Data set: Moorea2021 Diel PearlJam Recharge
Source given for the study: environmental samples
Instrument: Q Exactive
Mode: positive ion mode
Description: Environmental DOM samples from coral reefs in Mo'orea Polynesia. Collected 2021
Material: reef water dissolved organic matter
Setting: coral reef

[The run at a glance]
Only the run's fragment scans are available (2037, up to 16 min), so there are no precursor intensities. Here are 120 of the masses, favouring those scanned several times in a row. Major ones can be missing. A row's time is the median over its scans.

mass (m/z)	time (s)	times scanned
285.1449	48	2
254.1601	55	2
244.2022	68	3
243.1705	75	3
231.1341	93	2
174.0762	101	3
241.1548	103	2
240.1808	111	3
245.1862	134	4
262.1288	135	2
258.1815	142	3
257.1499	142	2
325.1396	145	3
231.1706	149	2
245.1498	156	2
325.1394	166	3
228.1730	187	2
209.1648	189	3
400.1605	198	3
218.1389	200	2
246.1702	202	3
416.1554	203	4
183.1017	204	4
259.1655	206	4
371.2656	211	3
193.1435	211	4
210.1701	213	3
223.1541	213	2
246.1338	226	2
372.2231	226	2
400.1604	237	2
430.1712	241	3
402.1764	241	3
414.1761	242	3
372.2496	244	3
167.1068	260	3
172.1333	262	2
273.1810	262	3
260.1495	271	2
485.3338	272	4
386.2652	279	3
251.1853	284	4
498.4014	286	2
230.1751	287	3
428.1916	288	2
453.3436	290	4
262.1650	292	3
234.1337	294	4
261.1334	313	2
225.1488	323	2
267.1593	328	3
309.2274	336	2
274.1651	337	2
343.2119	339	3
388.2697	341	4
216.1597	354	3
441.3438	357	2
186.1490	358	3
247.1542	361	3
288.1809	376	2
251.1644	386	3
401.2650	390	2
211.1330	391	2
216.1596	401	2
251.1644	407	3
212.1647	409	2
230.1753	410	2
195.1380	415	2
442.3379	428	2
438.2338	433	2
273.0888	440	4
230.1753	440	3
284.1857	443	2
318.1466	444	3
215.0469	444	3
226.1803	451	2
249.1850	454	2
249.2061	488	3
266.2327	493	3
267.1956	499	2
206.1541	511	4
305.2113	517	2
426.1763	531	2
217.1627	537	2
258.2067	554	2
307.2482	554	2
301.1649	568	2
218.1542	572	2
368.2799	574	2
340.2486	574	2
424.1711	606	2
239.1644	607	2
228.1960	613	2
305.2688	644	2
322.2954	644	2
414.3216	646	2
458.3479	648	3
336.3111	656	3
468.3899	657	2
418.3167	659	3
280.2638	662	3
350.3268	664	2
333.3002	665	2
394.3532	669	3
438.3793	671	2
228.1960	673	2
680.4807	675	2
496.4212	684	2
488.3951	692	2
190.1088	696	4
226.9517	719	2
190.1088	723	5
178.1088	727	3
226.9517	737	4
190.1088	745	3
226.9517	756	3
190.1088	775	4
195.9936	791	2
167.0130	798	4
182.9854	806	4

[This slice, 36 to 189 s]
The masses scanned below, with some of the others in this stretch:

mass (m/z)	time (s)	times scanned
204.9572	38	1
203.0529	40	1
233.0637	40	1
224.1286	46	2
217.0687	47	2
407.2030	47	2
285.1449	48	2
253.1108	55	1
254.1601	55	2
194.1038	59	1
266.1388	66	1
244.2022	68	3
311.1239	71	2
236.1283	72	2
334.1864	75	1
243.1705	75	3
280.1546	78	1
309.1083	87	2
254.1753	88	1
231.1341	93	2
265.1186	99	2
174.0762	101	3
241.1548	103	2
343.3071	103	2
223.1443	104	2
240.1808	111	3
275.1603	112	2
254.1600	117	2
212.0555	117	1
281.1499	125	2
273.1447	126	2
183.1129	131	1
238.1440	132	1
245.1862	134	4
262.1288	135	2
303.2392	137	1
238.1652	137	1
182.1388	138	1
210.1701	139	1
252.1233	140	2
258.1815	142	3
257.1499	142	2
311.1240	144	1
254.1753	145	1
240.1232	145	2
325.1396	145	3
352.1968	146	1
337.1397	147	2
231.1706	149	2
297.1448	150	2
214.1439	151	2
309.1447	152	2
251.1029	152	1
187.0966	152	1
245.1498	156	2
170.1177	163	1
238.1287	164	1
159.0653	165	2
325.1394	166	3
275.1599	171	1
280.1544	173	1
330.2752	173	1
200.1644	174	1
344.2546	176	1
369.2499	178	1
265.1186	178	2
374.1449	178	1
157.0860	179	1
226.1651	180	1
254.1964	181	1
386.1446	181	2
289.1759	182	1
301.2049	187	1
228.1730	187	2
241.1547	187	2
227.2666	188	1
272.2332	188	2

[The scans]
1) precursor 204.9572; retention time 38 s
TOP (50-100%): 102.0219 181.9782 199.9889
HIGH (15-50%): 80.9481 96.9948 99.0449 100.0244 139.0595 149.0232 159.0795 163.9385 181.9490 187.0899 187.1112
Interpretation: Formula: undetermined. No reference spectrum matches.

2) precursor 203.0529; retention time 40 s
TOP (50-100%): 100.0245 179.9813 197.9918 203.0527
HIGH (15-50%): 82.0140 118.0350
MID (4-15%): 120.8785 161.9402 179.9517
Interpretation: Ion formula probably C6H12NaO6+. A better scan would help confirm this. Some main peaks are unassigned, so the spectrum may be mixed.

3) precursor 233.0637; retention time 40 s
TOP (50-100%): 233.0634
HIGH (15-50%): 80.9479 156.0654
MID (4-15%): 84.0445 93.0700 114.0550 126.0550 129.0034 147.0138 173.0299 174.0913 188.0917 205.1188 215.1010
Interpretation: Fragments with one fitting formula: 156.0654 C7H10NO3+, 126.0550 C6H8NO2+, 114.0550 C5H8NO2+, 93.0700 C7H9+, 84.0445 C4H6NO+. Possible markers: 84.0445 (glutamate or glutamine fragment). Formula: undetermined. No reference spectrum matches.

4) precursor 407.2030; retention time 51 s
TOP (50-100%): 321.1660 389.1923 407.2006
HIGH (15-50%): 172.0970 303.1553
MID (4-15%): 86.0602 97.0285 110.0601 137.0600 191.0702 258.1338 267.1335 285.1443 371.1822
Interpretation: Ion formula probably C17H31N2O9+. A better scan would help confirm this. Estimated probability 0.69.
Fragment ions: 407.2006 precursor; 389.1923 C17H29N2O8+ (H2O lost); 371.1822 C17H27N2O7+ (2 H2O lost); 321.1660 C13H25N2O7+ (C4H6O2 lost); 303.1553 C13H23N2O6+; 285.1443 C13H21N2O5+; 258.1338 C12H20NO5+; 191.0702 C11H11O3+; 172.0970 C8H14NO3+; 137.0600 C8H9O2+; 110.0601 C6H8NO+; 97.0285 C5H5O2+; 86.0602 C4H8NO+

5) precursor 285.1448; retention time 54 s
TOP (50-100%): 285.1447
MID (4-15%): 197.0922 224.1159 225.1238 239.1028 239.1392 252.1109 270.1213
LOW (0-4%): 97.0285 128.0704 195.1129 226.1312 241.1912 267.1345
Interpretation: Likely Palythene, CC=CNC1=C(OC)C(=NCC(=O)O)CC(O)(CO)C1 (C13H20N2O5, [M+H]+). Estimated probability 0.75.
Chance of each structure for C13H20N2O5 [M+H]+: 75% Palythene, CC=CNC1=C(OC)C(=NCC(=O)O)CC(O)(CO)C1; 25% other
Fragment ions: 285.1447 precursor; 270.1213 C12H18N2O5+•; 267.1345 C13H19N2O4+ (H2O lost); 252.1109 C12H16N2O4+•; 239.1392 C12H19N2O3+ (CH2O2 lost); 239.1028 C11H15N2O4+ (C2H6O lost); 226.1312 C11H18N2O3+•; 225.1238 C11H17N2O3+ from *N=C1CC(O)(CO)CC(NC=CC)=C1OC; 224.1159 C11H16N2O3+•; 197.0922 C9H13N2O3+ (C4H8O2 lost); 195.1129 C10H15N2O2+ (C3H6O3 lost); 128.0704 C6H10NO2+; 97.0285 C5H5O2+

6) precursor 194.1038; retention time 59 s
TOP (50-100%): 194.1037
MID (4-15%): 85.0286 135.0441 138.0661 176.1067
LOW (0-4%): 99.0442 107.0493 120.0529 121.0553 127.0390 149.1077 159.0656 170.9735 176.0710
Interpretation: Neutral losses: H2O + NH3 to 159.0656. Fragments with one fitting formula: 149.1077 C9H13N2+, 138.0661 C6H8N3O+. Formula: undetermined. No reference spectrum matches.

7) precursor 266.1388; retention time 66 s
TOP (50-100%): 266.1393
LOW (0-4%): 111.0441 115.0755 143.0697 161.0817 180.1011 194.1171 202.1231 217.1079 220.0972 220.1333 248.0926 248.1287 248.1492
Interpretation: Ion formula C14H20NO4+; adduct and structure open. Estimated probability 0.95.
Fragment ions: 266.1393 precursor; 248.1287 C14H18NO3+ (H2O lost); 220.1333 C13H18NO2+ (CH2O2 lost); 220.0972 C12H14NO3+ (C2H6O lost); 202.1231 C13H16NO+ (CH2O2 + H2O lost); 194.1171 C11H16NO2+ (C3H4O2 lost); 161.0817 C7H13O4+; 143.0697 C7H11O3+; 115.0755 C6H11O2+; 111.0441 C6H7O2+

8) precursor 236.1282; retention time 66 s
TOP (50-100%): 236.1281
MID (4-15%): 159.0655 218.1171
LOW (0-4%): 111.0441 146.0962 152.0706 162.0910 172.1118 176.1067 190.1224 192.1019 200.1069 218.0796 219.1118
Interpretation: Ion formula probably C13H18NO3+. Estimated probability 0.80.
Fragment ions: 236.1281 precursor; 218.1171 C13H16NO2+ (H2O lost); 200.1069 C13H14NO+ (2 H2O lost); 192.1019 C11H14NO2+ (C2H4O lost); 190.1224 C12H16NO+ (CH2O2 lost); 176.1067 C11H14NO+ (C2H4O2 lost); 172.1118 C12H14N+ (CH2O2 + H2O lost); 162.0910 C10H12NO+ (C3H6O2 lost); 152.0706 C8H10NO2+ (C5H8O lost); 146.0962 C10H12N+ (C3H6O3 lost); 111.0441 C6H7O2+

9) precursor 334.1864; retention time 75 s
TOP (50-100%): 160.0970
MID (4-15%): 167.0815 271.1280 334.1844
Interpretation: Fragments with one fitting formula: 160.0970 C7H14NO3+. Ranked ion formulas (unconfirmed): C15H28NO7+, score 0.72. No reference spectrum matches.

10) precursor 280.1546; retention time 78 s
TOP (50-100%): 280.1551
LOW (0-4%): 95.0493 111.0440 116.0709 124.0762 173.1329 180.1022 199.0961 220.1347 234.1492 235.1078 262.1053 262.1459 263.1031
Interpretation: Ion formula probably C15H22NO4+.

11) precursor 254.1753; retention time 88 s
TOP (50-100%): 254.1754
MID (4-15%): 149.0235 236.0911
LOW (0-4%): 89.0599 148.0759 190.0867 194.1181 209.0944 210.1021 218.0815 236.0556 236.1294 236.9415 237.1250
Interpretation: Ion formula probably C14H24NO3+. This spectrum alone may not be enough to confirm it.

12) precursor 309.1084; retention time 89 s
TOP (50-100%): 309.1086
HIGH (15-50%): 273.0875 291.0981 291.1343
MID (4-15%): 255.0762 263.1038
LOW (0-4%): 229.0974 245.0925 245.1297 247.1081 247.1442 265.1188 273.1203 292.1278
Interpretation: Likely formula C14H16N2O6 ([M+H]+, ion C14H17N2O6+). Estimated probability 0.87.
Fragment ions: 309.1086 precursor; 291.0981 C14H15N2O5+ (H2O lost); 273.0875 C14H13N2O4+ (2 H2O lost); 265.1188 C13H17N2O4+ (CO2 lost); 263.1038 C13H15N2O4+ (CH2O2 lost); 255.0762 C14H11N2O3+ (3 H2O lost); 247.1081 C13H15N2O3+ (CH2O3 lost); 245.0925 C13H13N2O3+ (CH2O2 + H2O lost); 229.0974 C13H13N2O2+ (CH4O4 lost)

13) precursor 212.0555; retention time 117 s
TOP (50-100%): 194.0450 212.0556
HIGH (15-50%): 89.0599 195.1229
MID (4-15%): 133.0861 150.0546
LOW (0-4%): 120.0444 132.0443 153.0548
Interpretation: Likely formula C9H9NO5 ([M+H]+, ion C9H10NO5+). Estimated probability 0.77.
Fragment ions: 212.0556 precursor; 194.0450 C9H8NO4+ (H2O lost); 153.0548 C8H9O3+ (CHNO2 lost); 150.0546 C8H8NO2+ (CH2O3 lost); 132.0443 C8H6NO+ (CH4O4 lost); 120.0444 C7H6NO+ (C2H4O4 lost)

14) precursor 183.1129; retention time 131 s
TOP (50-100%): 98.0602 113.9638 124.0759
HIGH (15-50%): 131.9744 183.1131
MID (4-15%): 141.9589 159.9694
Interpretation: Ion formula probably C9H15N2O2+. Estimated probability 0.79.
Fragment ions: 183.1131 precursor; 124.0759 C7H10NO+ (C2H5NO lost); 98.0602 C5H8NO+ (C4H7NO lost)

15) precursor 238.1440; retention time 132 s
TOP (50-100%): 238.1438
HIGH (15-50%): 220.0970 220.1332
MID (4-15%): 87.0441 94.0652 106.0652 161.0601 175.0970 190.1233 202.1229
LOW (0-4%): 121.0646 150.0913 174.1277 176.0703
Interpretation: Ion formula C13H20NO3+; adduct and structure open. Estimated probability 1.00.
Fragment ions: 238.1438 precursor; 220.1332 C13H18NO2+ (H2O lost); 202.1229 C13H16NO+ (2 H2O lost); 190.1233 C12H16NO+ (CH4O2 lost); 176.0703 C10H10NO2+; 174.1277 C12H16N+ (CH2O2 + H2O lost); 161.0601 C10H9O2+; 150.0913 C9H12NO+ (C4H8O2 lost); 121.0646 C8H9O+; 106.0652 C7H8N+; 94.0652 C6H8N+; 87.0441 C4H7O2+

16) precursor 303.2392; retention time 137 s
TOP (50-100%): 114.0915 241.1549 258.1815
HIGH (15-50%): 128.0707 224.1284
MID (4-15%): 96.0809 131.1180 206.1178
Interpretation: Neutral losses: C2H7N to 258.1815. Ranked ion formulas (unconfirmed): C14H31N4O3+, score 0.54. The first would be C14H30N4O3 as [M+H]+. Assuming C14H31N4O3+: fragments: 258.1815 C12H24N3O3+, 131.1180 C6H15N2O+, 128.0707 C6H10NO2+, 114.0915 C6H12NO+, 96.0809 C6H10N+. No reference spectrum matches.

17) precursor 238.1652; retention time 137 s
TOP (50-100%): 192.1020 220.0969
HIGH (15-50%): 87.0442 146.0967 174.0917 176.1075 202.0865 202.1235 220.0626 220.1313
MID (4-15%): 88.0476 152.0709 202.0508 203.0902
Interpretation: Ion formula probably C10H24NO5+. This ion alone may not settle the call.

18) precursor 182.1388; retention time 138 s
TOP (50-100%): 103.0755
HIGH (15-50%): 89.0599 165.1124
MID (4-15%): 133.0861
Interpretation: Likely Triethylene glycol monomethyl ether, COCCOCCOCCO (C7H16O4, [M+NH4]+). Estimated probability 0.80. Likely class: Organooxygen compounds.
Chance of each structure for C7H16O4 [M+NH4]+: 80% Triethylene glycol monomethyl ether, COCCOCCOCCO; 20% other
Fragment ions: 165.1124 C7H17O4+ (NH3 lost); 133.0861 C6H13O3+; 103.0755 C5H11O2+ from *CCOCCOC; 89.0599 C4H9O2+

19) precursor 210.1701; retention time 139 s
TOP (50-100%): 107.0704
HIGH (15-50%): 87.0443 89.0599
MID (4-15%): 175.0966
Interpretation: Ion formula probably C9H24NO4+. Estimated probability 0.68.
Fragment ions: 107.0704 C4H11O3+; 89.0599 C4H9O2+; 87.0443 C4H7O2+

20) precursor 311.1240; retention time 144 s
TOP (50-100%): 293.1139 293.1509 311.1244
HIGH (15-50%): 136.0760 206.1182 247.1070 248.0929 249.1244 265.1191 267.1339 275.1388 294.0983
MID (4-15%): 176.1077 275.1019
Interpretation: Ion formula C14H19N2O6+; adduct and structure open. Estimated probability 0.98. Likely class: Carboxylic acids and derivatives. A better scan would help confirm this.
Fragment ions: 311.1244 precursor; 294.0983 C14H16NO6+ (NH3 lost); 293.1139 C14H17N2O5+ (H2O lost); 267.1339 C13H19N2O4+ (CO2 lost); 265.1191 C13H17N2O4+ (CH2O2 lost); 249.1244 C13H17N2O3+ (CH2O3 lost); 248.0929 C13H14NO4+ (CH5NO2 lost); 206.1182 C12H16NO2+; 176.1077 C11H14NO+; 136.0760 C8H10NO+

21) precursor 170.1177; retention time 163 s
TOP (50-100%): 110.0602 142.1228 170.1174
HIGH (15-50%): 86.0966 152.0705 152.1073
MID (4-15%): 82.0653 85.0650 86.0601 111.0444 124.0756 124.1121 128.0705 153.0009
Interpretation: [M+H-H2O]+ of C9H17NO3; best candidate, uncertain: 6-oxo-6-(propylamino)hexanoic acid, CCCNC(=O)CCCCC(=O)O. Estimated probability 0.69.
Chance of each structure for C9H17NO3 [M+H-H2O]+: 69% 6-oxo-6-(propylamino)hexanoic acid, CCCNC(=O)CCCCC(=O)O; 31% other
Fragment ions: 170.1174 precursor; 152.1073 C9H14NO+ (H2O lost); 142.1228 C8H16NO+ (CO lost); 128.0705 C6H10NO2+ (C3H6 lost); 124.1121 C8H14N+ (CH2O2 lost); 124.0756 C7H10NO+ (C2H6O lost); 111.0444 C6H7O2+ (C3H9N lost); 110.0602 C6H8NO+ (C3H8O lost); 86.0966 C5H12N+ (C4H4O2 lost); 86.0601 C4H8NO+ (C5H8O lost); 85.0650 C5H9O+ (C4H7NO lost); 82.0653 C5H8N+ (C4H8O2 lost)

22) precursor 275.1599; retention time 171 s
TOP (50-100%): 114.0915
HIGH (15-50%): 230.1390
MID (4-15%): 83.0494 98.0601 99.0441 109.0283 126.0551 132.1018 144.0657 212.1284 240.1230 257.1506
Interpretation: Likely formula C12H22N2O5 ([M+H]+, ion C12H23N2O5+). Estimated probability 0.88.
Fragment ions: 257.1506 C12H21N2O4+ (H2O lost); 240.1230 C12H18NO4+ (H2O + NH3 lost); 230.1390 C11H20NO4+ (CH3NO lost); 212.1284 C11H18NO3+ (CH5NO2 lost); 144.0657 C6H10NO3+; 132.1018 C6H14NO2+; 126.0551 C6H8NO2+; 114.0915 C6H12NO+; 109.0283 C6H5O2+; 99.0441 C5H7O2+; 98.0601 C5H8NO+; 83.0494 C5H7O+

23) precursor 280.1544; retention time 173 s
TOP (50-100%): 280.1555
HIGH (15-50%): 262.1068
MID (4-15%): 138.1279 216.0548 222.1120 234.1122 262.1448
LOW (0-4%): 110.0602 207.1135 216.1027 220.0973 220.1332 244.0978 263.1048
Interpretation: Ion formula probably C15H22NO4+.

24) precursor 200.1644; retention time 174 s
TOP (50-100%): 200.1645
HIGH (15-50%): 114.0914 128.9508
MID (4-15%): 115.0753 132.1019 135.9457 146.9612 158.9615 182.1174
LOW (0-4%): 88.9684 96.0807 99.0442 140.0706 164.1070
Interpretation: Likely formula C11H21NO2 ([M+H]+, ion C11H22NO2+).

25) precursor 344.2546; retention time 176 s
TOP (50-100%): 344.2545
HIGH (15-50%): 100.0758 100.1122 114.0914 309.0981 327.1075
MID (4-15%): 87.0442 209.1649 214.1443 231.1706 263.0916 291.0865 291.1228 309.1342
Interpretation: Ion formula C17H34N3O4+; adduct and structure open. A better scan would help confirm this.

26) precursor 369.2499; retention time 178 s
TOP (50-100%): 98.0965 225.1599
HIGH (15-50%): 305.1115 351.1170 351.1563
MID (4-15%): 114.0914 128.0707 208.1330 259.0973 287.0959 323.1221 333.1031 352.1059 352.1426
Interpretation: Ion formula probably C18H33N4O4+. Estimated probability 0.79.
Chance of each structure for C18H32N4O4 [M+H]+: 14% NC(=O)CCCCC(=O)NC1(NC(=O)CCCCC(N)=O)CCCCC1 (in silico); 86% other
Fragment ions: 225.1599 C12H21N2O2+; 208.1330 C12H18NO2+; 128.0707 C6H10NO2+; 114.0914 C6H12NO+; 98.0965 C6H12N+

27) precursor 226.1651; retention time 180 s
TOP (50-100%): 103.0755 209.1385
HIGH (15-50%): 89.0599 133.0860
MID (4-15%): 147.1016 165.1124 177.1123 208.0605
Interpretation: Likely COCCOCCOCCOCCO (C9H20O5, [M+NH4]+). Estimated probability 0.81.
Chance of each structure for C9H20O5 [M+NH4]+: 81% COCCOCCOCCOCCO; 19% other
Fragment ions: 209.1385 C9H21O5+ (NH3 lost); 177.1123 C8H17O4+; 165.1124 C7H17O4+ (C2H7NO lost); 147.1016 C7H15O3+ from *CCOCCOCCOC; 133.0860 C6H13O3+; 103.0755 C5H11O2+ from *CCOCCOC; 89.0599 C4H9O2+

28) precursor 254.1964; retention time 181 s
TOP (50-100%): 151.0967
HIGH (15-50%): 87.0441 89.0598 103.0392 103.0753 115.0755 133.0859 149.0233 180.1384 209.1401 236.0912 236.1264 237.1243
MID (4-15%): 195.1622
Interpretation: Likely formula C11H24O5 ([M+NH4]+, ion C11H28NO5+). Estimated probability 0.88.
Fragment ions: 151.0967 C6H15O4+; 133.0859 C6H13O3+; 115.0755 C6H11O2+; 103.0753 C5H11O2+; 103.0392 C4H7O3+; 89.0598 C4H9O2+; 87.0441 C4H7O2+

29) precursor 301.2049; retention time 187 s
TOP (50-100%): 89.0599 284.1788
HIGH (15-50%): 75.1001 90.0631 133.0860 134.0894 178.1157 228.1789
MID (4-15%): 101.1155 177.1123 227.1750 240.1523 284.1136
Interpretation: Neutral losses: NH3 to 284.1788. Fragments with one fitting formula: 89.0599 C4H9O2+. Possible markers: 89.0599 (polyethylene glycol unit). Formula: undetermined. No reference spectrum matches.

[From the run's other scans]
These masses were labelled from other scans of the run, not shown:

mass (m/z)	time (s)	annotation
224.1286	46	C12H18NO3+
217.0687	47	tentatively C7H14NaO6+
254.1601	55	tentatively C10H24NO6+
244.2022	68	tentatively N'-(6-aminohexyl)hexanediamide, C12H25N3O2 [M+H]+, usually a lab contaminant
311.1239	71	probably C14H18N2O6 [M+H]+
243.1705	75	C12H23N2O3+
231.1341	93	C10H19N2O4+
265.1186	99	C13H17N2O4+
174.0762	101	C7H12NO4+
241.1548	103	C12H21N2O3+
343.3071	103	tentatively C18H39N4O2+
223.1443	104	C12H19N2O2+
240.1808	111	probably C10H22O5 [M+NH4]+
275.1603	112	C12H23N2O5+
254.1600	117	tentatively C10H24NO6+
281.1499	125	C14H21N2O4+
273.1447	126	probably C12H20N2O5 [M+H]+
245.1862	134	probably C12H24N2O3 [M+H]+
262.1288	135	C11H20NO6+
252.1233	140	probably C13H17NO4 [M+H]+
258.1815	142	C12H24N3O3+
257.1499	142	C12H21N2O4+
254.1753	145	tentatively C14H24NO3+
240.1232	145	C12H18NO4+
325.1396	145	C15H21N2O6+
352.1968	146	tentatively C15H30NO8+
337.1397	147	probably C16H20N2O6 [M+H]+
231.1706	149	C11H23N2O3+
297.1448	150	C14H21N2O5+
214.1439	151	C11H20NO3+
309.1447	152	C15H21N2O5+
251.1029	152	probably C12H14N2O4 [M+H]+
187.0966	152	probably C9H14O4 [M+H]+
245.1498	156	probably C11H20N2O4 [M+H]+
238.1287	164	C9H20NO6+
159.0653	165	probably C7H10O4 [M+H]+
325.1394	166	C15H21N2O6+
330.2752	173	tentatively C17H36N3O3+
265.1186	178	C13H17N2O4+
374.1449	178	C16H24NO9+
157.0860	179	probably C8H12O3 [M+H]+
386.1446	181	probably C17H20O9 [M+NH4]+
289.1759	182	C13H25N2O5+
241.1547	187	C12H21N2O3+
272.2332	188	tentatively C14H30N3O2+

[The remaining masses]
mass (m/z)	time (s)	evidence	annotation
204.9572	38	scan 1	not assigned
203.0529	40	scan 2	tentatively C6H12NaO6+ (the spectrum may be mixed)
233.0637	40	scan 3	not assigned
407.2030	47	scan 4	tentatively C17H31N2O9+
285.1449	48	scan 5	likely Palythene, C13H20N2O5 [M+H]+
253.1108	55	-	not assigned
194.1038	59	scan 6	not assigned
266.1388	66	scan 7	C14H20NO4+
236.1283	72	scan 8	tentatively C13H18NO3+
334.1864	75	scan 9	not assigned
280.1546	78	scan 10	tentatively C15H22NO4+
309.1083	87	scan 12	probably C14H16N2O6 [M+H]+
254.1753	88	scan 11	tentatively C14H24NO3+
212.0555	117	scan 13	probably C9H9NO5 [M+H]+
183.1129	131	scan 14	tentatively C9H15N2O2+
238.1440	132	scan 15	C13H20NO3+
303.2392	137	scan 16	not assigned
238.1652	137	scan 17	tentatively C10H24NO5+
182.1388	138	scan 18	likely Triethylene glycol monomethyl ether, C7H16O4 [M+NH4]+, usually a lab contaminant
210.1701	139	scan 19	tentatively C9H24NO4+
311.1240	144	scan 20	probably C14H19N2O6+
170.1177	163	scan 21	tentatively 6-oxo-6-(propylamino)hexanoic acid, C9H17NO3 [M+H-H2O]+, usually a lab contaminant
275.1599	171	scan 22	probably C12H22N2O5 [M+H]+
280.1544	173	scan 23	tentatively C15H22NO4+
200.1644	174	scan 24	probably C11H21NO2 [M+H]+
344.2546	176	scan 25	probably C17H34N3O4+
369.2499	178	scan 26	tentatively C18H33N4O4+
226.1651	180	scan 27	likely COCCOCCOCCOCCO, C9H20O5 [M+NH4]+, usually a lab contaminant
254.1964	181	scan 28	probably C11H24O5 [M+NH4]+
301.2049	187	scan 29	not assigned
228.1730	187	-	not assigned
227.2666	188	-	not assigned